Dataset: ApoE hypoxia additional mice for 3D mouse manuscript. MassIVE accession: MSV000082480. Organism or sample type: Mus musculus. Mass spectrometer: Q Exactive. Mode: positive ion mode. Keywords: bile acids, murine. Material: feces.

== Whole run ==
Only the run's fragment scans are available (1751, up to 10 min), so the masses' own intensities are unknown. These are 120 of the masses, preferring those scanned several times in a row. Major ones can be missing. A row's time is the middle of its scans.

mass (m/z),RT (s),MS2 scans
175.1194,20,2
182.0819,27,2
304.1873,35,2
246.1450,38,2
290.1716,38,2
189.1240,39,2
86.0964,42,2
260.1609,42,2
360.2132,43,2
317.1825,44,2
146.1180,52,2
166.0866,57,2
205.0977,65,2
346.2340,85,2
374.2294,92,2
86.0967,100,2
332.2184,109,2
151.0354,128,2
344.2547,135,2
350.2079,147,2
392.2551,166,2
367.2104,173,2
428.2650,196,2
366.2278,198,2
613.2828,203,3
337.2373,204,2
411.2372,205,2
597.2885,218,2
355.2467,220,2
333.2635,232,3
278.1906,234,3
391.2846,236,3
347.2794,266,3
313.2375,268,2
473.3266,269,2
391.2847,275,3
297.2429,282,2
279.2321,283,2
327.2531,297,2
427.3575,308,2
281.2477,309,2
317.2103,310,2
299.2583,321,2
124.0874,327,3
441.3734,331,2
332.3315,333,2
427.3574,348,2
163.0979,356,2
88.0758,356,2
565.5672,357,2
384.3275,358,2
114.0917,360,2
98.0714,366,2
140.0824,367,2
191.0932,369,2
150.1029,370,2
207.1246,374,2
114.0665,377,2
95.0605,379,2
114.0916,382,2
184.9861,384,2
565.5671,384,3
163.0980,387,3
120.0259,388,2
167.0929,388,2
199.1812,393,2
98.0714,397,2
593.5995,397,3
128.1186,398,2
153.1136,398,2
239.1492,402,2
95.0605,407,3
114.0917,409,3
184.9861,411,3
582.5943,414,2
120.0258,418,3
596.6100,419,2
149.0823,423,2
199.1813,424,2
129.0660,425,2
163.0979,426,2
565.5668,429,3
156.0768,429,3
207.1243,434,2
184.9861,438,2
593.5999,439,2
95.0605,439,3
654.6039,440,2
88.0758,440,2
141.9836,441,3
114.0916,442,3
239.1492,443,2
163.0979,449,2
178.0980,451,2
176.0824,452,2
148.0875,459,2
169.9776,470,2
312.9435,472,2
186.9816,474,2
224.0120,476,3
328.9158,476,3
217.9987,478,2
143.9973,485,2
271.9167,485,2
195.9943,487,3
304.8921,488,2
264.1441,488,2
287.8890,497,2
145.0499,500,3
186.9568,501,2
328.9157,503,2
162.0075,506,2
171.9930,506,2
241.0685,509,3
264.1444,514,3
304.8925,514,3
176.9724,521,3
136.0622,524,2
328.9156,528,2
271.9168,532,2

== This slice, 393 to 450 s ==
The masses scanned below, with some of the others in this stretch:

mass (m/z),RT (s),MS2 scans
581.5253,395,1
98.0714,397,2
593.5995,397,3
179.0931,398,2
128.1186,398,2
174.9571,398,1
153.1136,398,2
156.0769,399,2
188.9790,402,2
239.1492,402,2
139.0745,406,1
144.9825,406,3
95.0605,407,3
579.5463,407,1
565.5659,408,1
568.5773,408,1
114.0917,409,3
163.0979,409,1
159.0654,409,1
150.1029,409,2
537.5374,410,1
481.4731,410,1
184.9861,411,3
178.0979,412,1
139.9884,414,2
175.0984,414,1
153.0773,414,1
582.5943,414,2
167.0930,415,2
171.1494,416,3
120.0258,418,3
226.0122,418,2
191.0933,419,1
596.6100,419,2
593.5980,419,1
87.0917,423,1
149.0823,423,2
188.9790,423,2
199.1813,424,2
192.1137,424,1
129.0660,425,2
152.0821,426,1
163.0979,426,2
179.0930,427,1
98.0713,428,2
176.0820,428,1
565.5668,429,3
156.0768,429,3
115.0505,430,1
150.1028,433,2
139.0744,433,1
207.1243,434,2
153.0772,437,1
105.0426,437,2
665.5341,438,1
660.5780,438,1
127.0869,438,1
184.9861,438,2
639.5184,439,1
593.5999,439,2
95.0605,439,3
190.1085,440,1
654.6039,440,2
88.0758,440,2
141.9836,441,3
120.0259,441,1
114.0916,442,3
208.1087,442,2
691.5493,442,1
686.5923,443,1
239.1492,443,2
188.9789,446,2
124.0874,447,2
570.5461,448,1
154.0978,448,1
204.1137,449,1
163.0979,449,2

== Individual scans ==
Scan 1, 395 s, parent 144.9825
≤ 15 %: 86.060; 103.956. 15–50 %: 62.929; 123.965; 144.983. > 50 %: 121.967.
Reads as inorganic or metal-containing ion.

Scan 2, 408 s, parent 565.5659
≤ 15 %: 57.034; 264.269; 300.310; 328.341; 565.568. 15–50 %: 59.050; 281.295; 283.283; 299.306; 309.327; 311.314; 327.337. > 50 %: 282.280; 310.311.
[M+H]+ of C36H72N2O2; probably N-[2-(hexadecanoylamino)ethyl]octadecanamide, CCCCCCCCCCCCCCCCCC(=O)NCCNC(=O)CCCCCCCCCCCCCCC or a near isomer. Likely class: Fatty Acyls.
Annotated peaks:
m/z 57.034 C3H5O+
m/z 59.050 C3H7O+
m/z 264.269 C18H34N+
m/z 281.295 C18H37N2+
m/z 282.280 C18H36NO+
m/z 299.306 C18H39N2O+
m/z 309.327 C20H41N2+
m/z 310.311 C20H40NO+
m/z 327.337 C20H43N2O+
m/z 565.568 precursor

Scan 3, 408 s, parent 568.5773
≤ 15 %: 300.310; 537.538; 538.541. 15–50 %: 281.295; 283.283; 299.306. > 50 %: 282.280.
[M+NH4]+ of C35H70N2O2; a weak lead is N-[2-(hexadecanoylamino)ethyl]heptadecanamide, CCCCCCCCCCCCCCCCC(=O)NCCNC(=O)CCCCCCCCCCCCCCC or something close to it.
Annotated peaks:
m/z 281.295 C18H37N2+
m/z 282.280 C18H36NO+
m/z 299.306 C18H39N2O+
m/z 537.538 C34H69N2O2+

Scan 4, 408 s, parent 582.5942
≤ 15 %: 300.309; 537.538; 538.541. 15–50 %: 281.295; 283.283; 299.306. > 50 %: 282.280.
[M+NH4]+ of C36H72N2O2; probably N-[2-(hexadecanoylamino)ethyl]octadecanamide, CCCCCCCCCCCCCCCCCC(=O)NCCNC(=O)CCCCCCCCCCCCCCC or a near isomer.
Annotated peaks:
m/z 281.295 C18H37N2+
m/z 282.280 C18H36NO+
m/z 299.306 C18H39N2O+
m/z 537.538 C34H69N2O2+

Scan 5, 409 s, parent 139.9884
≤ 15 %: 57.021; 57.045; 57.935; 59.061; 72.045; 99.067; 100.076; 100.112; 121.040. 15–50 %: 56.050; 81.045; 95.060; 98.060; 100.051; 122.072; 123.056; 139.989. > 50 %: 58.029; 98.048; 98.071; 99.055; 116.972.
No confident formula. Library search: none.

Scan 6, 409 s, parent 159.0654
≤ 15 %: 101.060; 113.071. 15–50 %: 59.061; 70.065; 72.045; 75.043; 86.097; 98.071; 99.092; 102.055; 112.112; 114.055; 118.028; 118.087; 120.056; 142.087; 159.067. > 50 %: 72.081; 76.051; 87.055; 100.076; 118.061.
By mass alone: 120.056 C6H6N3+, 114.055 C5H8NO2+, 113.071 C5H9N2O+, 102.055 C4H8NO2+, 101.060 C5H9O2+, 98.071 C4H8N3+, 87.055 C3H7N2O+. No confident formula. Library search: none.

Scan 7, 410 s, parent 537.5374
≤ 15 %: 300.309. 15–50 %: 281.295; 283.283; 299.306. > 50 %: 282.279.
[M+H]+ of C34H68N2O2; a weak lead is N-[2-(hexadecanoylamino)ethyl]hexadecanamide, CCCCCCCCCCCCCCCC(=O)NCCNC(=O)CCCCCCCCCCCCCCC or something close to it.
Annotated peaks:
m/z 281.295 C18H37N2+
m/z 282.279 C18H36NO+
m/z 299.306 C18H39N2O+

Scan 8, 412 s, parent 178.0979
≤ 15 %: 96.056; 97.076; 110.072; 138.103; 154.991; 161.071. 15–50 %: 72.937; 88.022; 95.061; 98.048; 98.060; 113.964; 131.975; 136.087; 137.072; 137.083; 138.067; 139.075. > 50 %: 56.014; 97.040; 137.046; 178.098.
Best ion formula, uncertain: C9H12N3O+. The call may need more than this one scan.
Annotated peaks:
m/z 56.014 C2H2NO+
m/z 95.061 C5H7N2+
m/z 96.056 C4H6N3+
m/z 97.040 C4H5N2O+
m/z 97.076 C5H9N2+
m/z 98.060 C5H8NO+
m/z 110.072 C5H8N3+
m/z 136.087 C7H10N3+
m/z 137.072 C7H9N2O+
m/z 138.067 C6H8N3O+
m/z 139.075 C6H9N3O+•
m/z 161.071 C9H9N2O+
m/z 178.098 precursor

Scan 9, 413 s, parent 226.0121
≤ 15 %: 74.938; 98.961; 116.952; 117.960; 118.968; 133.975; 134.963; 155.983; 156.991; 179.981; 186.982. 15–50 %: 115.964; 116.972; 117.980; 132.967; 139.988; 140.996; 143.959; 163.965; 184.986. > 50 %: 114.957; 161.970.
Reads as inorganic or metal-containing ion.

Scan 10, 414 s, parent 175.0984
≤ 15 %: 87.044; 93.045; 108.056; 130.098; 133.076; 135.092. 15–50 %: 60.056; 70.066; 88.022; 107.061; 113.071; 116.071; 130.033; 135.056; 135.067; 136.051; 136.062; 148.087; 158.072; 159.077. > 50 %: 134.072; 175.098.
The ion is C9H11N4+.

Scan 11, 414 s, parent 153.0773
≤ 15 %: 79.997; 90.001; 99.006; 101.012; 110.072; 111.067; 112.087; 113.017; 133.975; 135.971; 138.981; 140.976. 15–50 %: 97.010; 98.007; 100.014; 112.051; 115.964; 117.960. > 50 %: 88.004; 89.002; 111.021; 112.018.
Best ion formula, uncertain: C6H9N4O+. The call may need more than this one scan. Some main peaks are unassigned, so the spectrum may be mixed.

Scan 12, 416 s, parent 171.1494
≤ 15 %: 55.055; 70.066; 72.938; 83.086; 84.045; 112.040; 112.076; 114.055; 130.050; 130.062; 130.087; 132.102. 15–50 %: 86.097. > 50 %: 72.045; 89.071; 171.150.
Likely formula C9H18N2O ([M+H]+, ion C9H19N2O+).
Possible structures for C9H18N2O [M+H]+ (probability):
3-Cyclohexyl-1,1-dimethylurea, CN(C)C(=O)NC1CCCCC1 (45%)
none of these (55%)
Annotated peaks:
m/z 55.055 C4H7+
m/z 70.066 C4H8N+
m/z 72.045 C3H6NO+
m/z 83.086 C6H11+
m/z 84.045 C4H6NO+
m/z 86.097 C5H12N+
m/z 89.071 C3H9N2O+
m/z 112.076 C6H10NO+
m/z 171.150 precursor

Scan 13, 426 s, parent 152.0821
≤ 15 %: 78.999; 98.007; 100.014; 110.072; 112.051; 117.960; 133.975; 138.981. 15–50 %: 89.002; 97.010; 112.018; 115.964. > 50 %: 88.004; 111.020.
Best ion formula, uncertain: C7H10N3O+. The call may need more than this one scan. Some main peaks are unassigned, so the spectrum may be mixed.

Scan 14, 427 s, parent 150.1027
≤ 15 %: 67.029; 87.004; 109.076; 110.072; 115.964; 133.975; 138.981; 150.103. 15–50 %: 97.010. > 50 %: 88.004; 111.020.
Best ion formula, uncertain: C8H12N3+. The call may need more than this one scan. Some main peaks are unassigned, so the spectrum may be mixed.

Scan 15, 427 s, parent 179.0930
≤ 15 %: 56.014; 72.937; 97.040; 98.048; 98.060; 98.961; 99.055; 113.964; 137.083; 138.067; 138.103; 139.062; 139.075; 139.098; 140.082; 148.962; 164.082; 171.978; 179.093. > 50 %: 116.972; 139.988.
Best ion formula, uncertain: C8H11N4O+. The call may need more than this one scan. Some main peaks are unassigned, so the spectrum may be mixed.

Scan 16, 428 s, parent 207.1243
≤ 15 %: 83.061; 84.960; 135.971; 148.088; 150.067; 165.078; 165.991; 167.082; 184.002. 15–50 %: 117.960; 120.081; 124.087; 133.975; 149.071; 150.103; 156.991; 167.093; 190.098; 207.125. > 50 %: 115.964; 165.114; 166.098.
The ion is C10H15N4O+. A better scan would help confirm this.
Annotated peaks:
m/z 83.061 C4H7N2+
m/z 120.081 C8H10N+
m/z 124.087 C6H10N3+
m/z 148.088 C8H10N3+
m/z 149.071 C8H9N2O+
m/z 150.067 C7H8N3O+
m/z 150.103 C8H12N3+
m/z 165.078 C7H9N4O+
m/z 165.114 C8H13N4+
m/z 166.098 C8H12N3O+
m/z 167.093 C7H11N4O+
m/z 190.098 C10H12N3O+
m/z 207.125 precursor

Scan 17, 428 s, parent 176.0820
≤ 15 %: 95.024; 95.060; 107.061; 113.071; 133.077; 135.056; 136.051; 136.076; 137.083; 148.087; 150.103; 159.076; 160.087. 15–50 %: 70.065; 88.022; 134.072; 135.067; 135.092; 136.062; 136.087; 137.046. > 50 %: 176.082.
Best ion formula, uncertain: C9H10N3O+.
Annotated peaks:
m/z 95.024 C4H3N2O+
m/z 95.060 C5H7N2+
m/z 107.061 C6H7N2+
m/z 133.077 C8H9N2+
m/z 134.072 C7H8N3+
m/z 135.056 C7H7N2O+
m/z 136.051 C6H6N3O+
m/z 136.076 C8H10NO+
m/z 148.087 C8H10N3+
m/z 176.082 precursor

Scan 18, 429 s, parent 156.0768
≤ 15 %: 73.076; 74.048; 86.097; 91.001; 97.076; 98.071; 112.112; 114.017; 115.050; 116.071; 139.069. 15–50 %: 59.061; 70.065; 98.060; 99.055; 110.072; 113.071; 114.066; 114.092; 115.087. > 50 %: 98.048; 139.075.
Likely formula C6H9N3O2 ([M+H]+, ion C6H10N3O2+).
Annotated peaks:
m/z 59.061 C2H7N2+
m/z 70.065 C4H8N+
m/z 73.076 C3H9N2+
m/z 97.076 C5H9N2+
m/z 98.060 C5H8NO+
m/z 98.071 C4H8N3+
m/z 99.055 C4H7N2O+
m/z 110.072 C5H8N3+
m/z 113.071 C5H9N2O+
m/z 114.066 C4H8N3O+
m/z 115.050 C4H7N2O2+
m/z 116.071 C5H10NO2+
m/z 139.075 C6H9N3O+•

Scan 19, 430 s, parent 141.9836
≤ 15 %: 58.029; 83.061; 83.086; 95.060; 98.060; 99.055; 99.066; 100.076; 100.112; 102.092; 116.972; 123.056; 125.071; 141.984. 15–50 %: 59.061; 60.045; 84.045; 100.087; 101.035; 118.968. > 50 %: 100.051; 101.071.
No confident formula. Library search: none.

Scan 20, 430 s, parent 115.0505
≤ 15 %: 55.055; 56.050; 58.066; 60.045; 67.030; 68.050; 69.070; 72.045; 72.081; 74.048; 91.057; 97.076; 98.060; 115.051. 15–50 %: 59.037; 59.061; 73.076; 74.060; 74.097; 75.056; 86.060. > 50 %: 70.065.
Best ion formula, uncertain: C4H7N2O2+. The call may need more than this one scan.

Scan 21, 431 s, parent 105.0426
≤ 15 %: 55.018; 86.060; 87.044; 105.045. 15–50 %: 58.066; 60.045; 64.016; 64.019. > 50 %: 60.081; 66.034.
The ion is C4H6N2Na+. This ion alone may not settle the call.

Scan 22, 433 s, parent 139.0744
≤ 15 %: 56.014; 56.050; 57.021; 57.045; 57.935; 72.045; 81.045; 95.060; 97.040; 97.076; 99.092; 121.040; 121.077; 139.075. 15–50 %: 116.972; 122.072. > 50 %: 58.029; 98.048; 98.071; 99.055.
By mass alone: 122.072 C6H8N3+, 99.055 C4H7N2O+, 98.071 C4H8N3+, 97.076 C5H9N2+, 97.040 C4H5N2O+, 95.060 C5H7N2+, 81.045 C4H5N2+, 72.045 C3H6NO+. No confident formula. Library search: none.

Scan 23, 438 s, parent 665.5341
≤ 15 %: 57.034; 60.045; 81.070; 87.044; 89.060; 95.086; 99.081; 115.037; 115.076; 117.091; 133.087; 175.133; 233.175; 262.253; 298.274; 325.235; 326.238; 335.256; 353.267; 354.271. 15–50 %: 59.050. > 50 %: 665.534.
Best ion formula, uncertain: C38H74NaO7+.
Annotated peaks:
m/z 57.034 C3H5O+
m/z 59.050 C3H7O+
m/z 81.070 C6H9+
m/z 87.044 C4H7O2+
m/z 95.086 C7H11+
m/z 99.081 C6H11O+
m/z 115.037 C3H8NaO3+
m/z 115.076 C6H11O2+
m/z 117.091 C6H13O2+
m/z 175.133 C9H19O3+
m/z 233.175 C12H25O4+
m/z 325.235 C17H34NaO4+
m/z 335.256 C19H36NaO3+
m/z 353.267 C19H38NaO4+
m/z 665.534 precursor

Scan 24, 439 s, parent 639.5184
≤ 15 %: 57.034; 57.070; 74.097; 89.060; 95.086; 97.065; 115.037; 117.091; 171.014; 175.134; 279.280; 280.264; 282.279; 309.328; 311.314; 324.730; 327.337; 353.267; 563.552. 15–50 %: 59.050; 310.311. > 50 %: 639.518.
By mass alone: 117.091 C6H13O2+, 97.065 C6H9O+, 95.086 C7H11+, 89.060 C4H9O2+, 74.097 C4H12N+, 59.050 C3H7O+, 57.070 C4H9+, 57.034 C3H5O+. No confident formula. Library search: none.

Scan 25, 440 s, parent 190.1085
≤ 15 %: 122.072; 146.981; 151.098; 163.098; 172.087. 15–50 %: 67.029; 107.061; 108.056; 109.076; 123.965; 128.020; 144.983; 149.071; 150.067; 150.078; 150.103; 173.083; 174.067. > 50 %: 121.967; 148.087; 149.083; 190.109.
Best ion formula, uncertain: C9H12N5+.
Annotated peaks:
m/z 67.029 C3H3N2+
m/z 107.061 C6H7N2+
m/z 108.056 C5H6N3+
m/z 109.076 C6H9N2+
m/z 122.072 C6H8N3+
m/z 148.087 C8H10N3+
m/z 149.083 C7H9N4+
m/z 150.078 C6H8N5+
m/z 150.103 C8H12N3+
m/z 151.098 C7H11N4+
m/z 163.098 C8H11N4+
m/z 173.083 C9H9N4+
m/z 190.109 precursor

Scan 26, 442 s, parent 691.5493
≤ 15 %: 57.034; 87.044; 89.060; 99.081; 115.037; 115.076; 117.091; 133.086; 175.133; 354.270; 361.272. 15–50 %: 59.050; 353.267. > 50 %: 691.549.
Likely formula C40H76O7 ([M+Na]+, ion C40H76NaO7+).
Annotated peaks:
m/z 57.034 C3H5O+
m/z 59.050 C3H7O+
m/z 87.044 C4H7O2+
m/z 99.081 C6H11O+
m/z 115.037 C3H8NaO3+
m/z 115.076 C6H11O2+
m/z 117.091 C6H13O2+
m/z 175.133 C9H19O3+
m/z 353.267 C19H38NaO4+
m/z 361.272 C21H38NaO3+
m/z 691.549 precursor

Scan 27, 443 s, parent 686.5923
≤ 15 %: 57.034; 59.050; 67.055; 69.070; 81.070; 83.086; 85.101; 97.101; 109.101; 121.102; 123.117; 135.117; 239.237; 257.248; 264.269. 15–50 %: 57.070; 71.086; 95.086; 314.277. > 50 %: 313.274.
Comes out with scan 26, and the two masses fit one molecule, C40H76O7, as [M+Na]+ there and [M+NH4]+ here. That would make the ion C40H80NO7+.
Annotated peaks:
m/z 57.034 C3H5O+
m/z 57.070 C4H9+
m/z 59.050 C3H7O+
m/z 67.055 C5H7+
m/z 69.070 C5H9+
m/z 71.086 C5H11+
m/z 81.070 C6H9+
m/z 83.086 C6H11+
m/z 85.101 C6H13+
m/z 95.086 C7H11+
m/z 97.101 C7H13+
m/z 109.101 C8H13+
m/z 121.102 C9H13+
m/z 123.117 C9H15+
m/z 135.117 C10H15+
m/z 239.237 C16H31O+
m/z 257.248 C16H33O2+
m/z 264.269 C18H34N+
m/z 313.274 C19H37O3+

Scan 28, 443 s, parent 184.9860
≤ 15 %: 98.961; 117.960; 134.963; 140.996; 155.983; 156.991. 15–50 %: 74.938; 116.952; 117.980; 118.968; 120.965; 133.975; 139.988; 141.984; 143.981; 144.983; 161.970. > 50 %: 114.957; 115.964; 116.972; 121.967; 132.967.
Reads as inorganic or metal-containing ion.

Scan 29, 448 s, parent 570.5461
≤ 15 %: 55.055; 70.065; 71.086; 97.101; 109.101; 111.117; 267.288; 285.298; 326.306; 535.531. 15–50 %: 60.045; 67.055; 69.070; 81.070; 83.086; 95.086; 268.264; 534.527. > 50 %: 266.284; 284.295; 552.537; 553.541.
Tentatively the lipid Cer 35:0;O3 (C35H71NO4, [M+H]+).
Annotated peaks:
m/z 55.055 C4H7+
m/z 60.045 C2H6NO+
m/z 67.055 C5H7+
m/z 69.070 C5H9+
m/z 70.065 C4H8N+
m/z 71.086 C5H11+
m/z 81.070 C6H9+
m/z 83.086 C6H11+
m/z 95.086 C7H11+
m/z 97.101 C7H13+
m/z 109.101 C8H13+
m/z 111.117 C8H15+
m/z 266.284 C18H36N+
m/z 268.264 C17H34NO+
m/z 284.295 C18H38NO+
m/z 326.306 C20H40NO2+
m/z 534.527 C35H68NO2+
m/z 552.537 C35H70NO3+

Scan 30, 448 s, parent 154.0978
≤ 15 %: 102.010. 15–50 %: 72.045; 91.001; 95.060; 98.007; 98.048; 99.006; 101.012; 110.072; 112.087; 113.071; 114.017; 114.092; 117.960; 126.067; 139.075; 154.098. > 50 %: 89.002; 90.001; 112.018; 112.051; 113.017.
The ion is C7H12N3O+. Some main peaks are unassigned, so the spectrum may be mixed.

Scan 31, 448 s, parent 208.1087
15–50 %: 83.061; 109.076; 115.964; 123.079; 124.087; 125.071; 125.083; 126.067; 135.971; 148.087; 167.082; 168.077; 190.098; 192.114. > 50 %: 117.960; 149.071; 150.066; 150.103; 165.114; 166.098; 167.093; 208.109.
Best ion formula, uncertain: C10H14N3O2+. The call may need more than this one scan.
Annotated peaks:
m/z 83.061 C4H7N2+
m/z 109.076 C6H9N2+
m/z 123.079 C6H9N3+•
m/z 124.087 C6H10N3+
m/z 125.071 C6H9N2O+
m/z 126.067 C5H8N3O+
m/z 148.087 C8H10N3+
m/z 149.071 C8H9N2O+
m/z 150.066 C7H8N3O+
m/z 150.103 C8H12N3+
m/z 166.098 C8H12N3O+
m/z 167.082 C8H11N2O2+
m/z 168.077 C7H10N3O2+
m/z 190.098 C10H12N3O+
m/z 208.109 precursor

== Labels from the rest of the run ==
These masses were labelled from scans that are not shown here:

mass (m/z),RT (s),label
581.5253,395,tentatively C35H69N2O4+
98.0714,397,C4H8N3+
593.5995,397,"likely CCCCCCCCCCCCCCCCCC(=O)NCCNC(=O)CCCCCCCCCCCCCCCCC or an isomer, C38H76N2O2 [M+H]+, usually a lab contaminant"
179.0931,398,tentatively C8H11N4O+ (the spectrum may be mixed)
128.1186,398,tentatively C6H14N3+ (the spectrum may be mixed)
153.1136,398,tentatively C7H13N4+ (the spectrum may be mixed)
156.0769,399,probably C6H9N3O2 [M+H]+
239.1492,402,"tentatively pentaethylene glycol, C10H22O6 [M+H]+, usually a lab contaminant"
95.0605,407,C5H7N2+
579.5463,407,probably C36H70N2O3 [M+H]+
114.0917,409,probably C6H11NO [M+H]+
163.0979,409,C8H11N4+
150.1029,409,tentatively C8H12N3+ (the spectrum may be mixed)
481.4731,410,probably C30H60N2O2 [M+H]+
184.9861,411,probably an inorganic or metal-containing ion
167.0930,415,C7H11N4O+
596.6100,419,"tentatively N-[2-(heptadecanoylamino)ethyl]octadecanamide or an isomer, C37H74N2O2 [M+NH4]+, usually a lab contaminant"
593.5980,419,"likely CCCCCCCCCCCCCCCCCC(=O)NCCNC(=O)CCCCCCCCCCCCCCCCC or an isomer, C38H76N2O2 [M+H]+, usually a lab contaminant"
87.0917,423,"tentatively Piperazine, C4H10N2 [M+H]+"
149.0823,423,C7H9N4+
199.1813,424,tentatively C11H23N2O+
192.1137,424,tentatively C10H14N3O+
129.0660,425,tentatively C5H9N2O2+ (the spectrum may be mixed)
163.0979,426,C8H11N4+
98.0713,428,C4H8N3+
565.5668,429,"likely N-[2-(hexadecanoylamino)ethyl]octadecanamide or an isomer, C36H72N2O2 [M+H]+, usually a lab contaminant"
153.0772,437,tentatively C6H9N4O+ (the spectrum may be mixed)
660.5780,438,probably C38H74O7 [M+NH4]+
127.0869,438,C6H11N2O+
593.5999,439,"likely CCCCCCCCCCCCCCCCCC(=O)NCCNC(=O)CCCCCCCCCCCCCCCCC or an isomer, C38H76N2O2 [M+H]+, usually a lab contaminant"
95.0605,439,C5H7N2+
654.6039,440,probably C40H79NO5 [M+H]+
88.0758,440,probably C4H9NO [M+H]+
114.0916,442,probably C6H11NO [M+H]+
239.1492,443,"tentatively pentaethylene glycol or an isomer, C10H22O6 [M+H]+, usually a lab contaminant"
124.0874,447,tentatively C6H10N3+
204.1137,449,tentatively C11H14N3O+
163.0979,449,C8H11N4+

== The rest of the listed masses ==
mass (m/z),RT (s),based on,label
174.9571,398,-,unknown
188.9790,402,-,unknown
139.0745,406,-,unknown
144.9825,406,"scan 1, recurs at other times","probably an inorganic or metal-containing ion (perhaps background, or a peak's tail)"
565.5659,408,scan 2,"likely N-[2-(hexadecanoylamino)ethyl]octadecanamide or an isomer, C36H72N2O2 [M+H]+, usually a lab contaminant"
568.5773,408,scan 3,"tentatively N-[2-(hexadecanoylamino)ethyl]heptadecanamide or an isomer, C35H70N2O2 [M+NH4]+, usually a lab contaminant"
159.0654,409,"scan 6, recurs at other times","unknown (perhaps background, or a peak's tail)"
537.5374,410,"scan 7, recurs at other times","tentatively N-[2-(hexadecanoylamino)ethyl]hexadecanamide or an isomer, C34H68N2O2 [M+H]+, usually a lab contaminant (perhaps background, or a peak's tail)"
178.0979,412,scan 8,tentatively C9H12N3O+
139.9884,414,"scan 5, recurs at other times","unknown (perhaps background, or a peak's tail)"
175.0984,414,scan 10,probably C9H11N4+
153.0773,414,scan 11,tentatively C6H9N4O+ (the spectrum may be mixed)
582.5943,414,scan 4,"likely N-[2-(hexadecanoylamino)ethyl]octadecanamide or an isomer, C36H72N2O2 [M+NH4]+, usually a lab contaminant"
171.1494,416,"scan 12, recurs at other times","probably C9H18N2O [M+H]+ (perhaps background, or a peak's tail)"
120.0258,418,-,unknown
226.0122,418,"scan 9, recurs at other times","probably an inorganic or metal-containing ion (perhaps background, or a peak's tail)"
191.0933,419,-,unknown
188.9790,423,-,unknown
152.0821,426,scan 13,tentatively C7H10N3O+ (the spectrum may be mixed)
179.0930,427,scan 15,tentatively C8H11N4O+ (the spectrum may be mixed)
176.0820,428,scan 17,tentatively C9H10N3O+
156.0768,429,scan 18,probably C6H9N3O2 [M+H]+
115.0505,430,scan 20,tentatively C4H7N2O2+
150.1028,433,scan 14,tentatively C8H12N3+ (the spectrum may be mixed)
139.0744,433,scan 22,unknown
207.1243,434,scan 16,probably C10H15N4O+
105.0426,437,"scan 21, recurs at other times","probably C4H6N2Na+ (perhaps background, or a peak's tail)"
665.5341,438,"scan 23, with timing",probably [M+Na]+ of the molecule that gives 660.5780 (C38H74O7)
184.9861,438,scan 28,probably an inorganic or metal-containing ion
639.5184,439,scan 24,unknown
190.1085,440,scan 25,tentatively C9H12N5+
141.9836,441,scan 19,unknown
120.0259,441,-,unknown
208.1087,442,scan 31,tentatively C10H14N3O2+
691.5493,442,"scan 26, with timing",probably [M+Na]+ of the molecule that gives 686.5923 (C40H76O7)
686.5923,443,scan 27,probably C40H76O7 [M+NH4]+
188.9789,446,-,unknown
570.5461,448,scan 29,"tentatively Cer 35:0;O3, C35H71NO4 [M+H]+"
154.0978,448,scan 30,probably C7H12N3O+ (the spectrum may be mixed)

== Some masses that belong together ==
- At 438 s, 2 masses probably come from one molecule, C38H74O7: 660.5780 [M+NH4]+ and 665.5341 [M+Na]+.
- At 443 s, 2 masses probably come from one molecule, C40H76O7: 686.5923 [M+NH4]+ and 691.5493 [M+Na]+.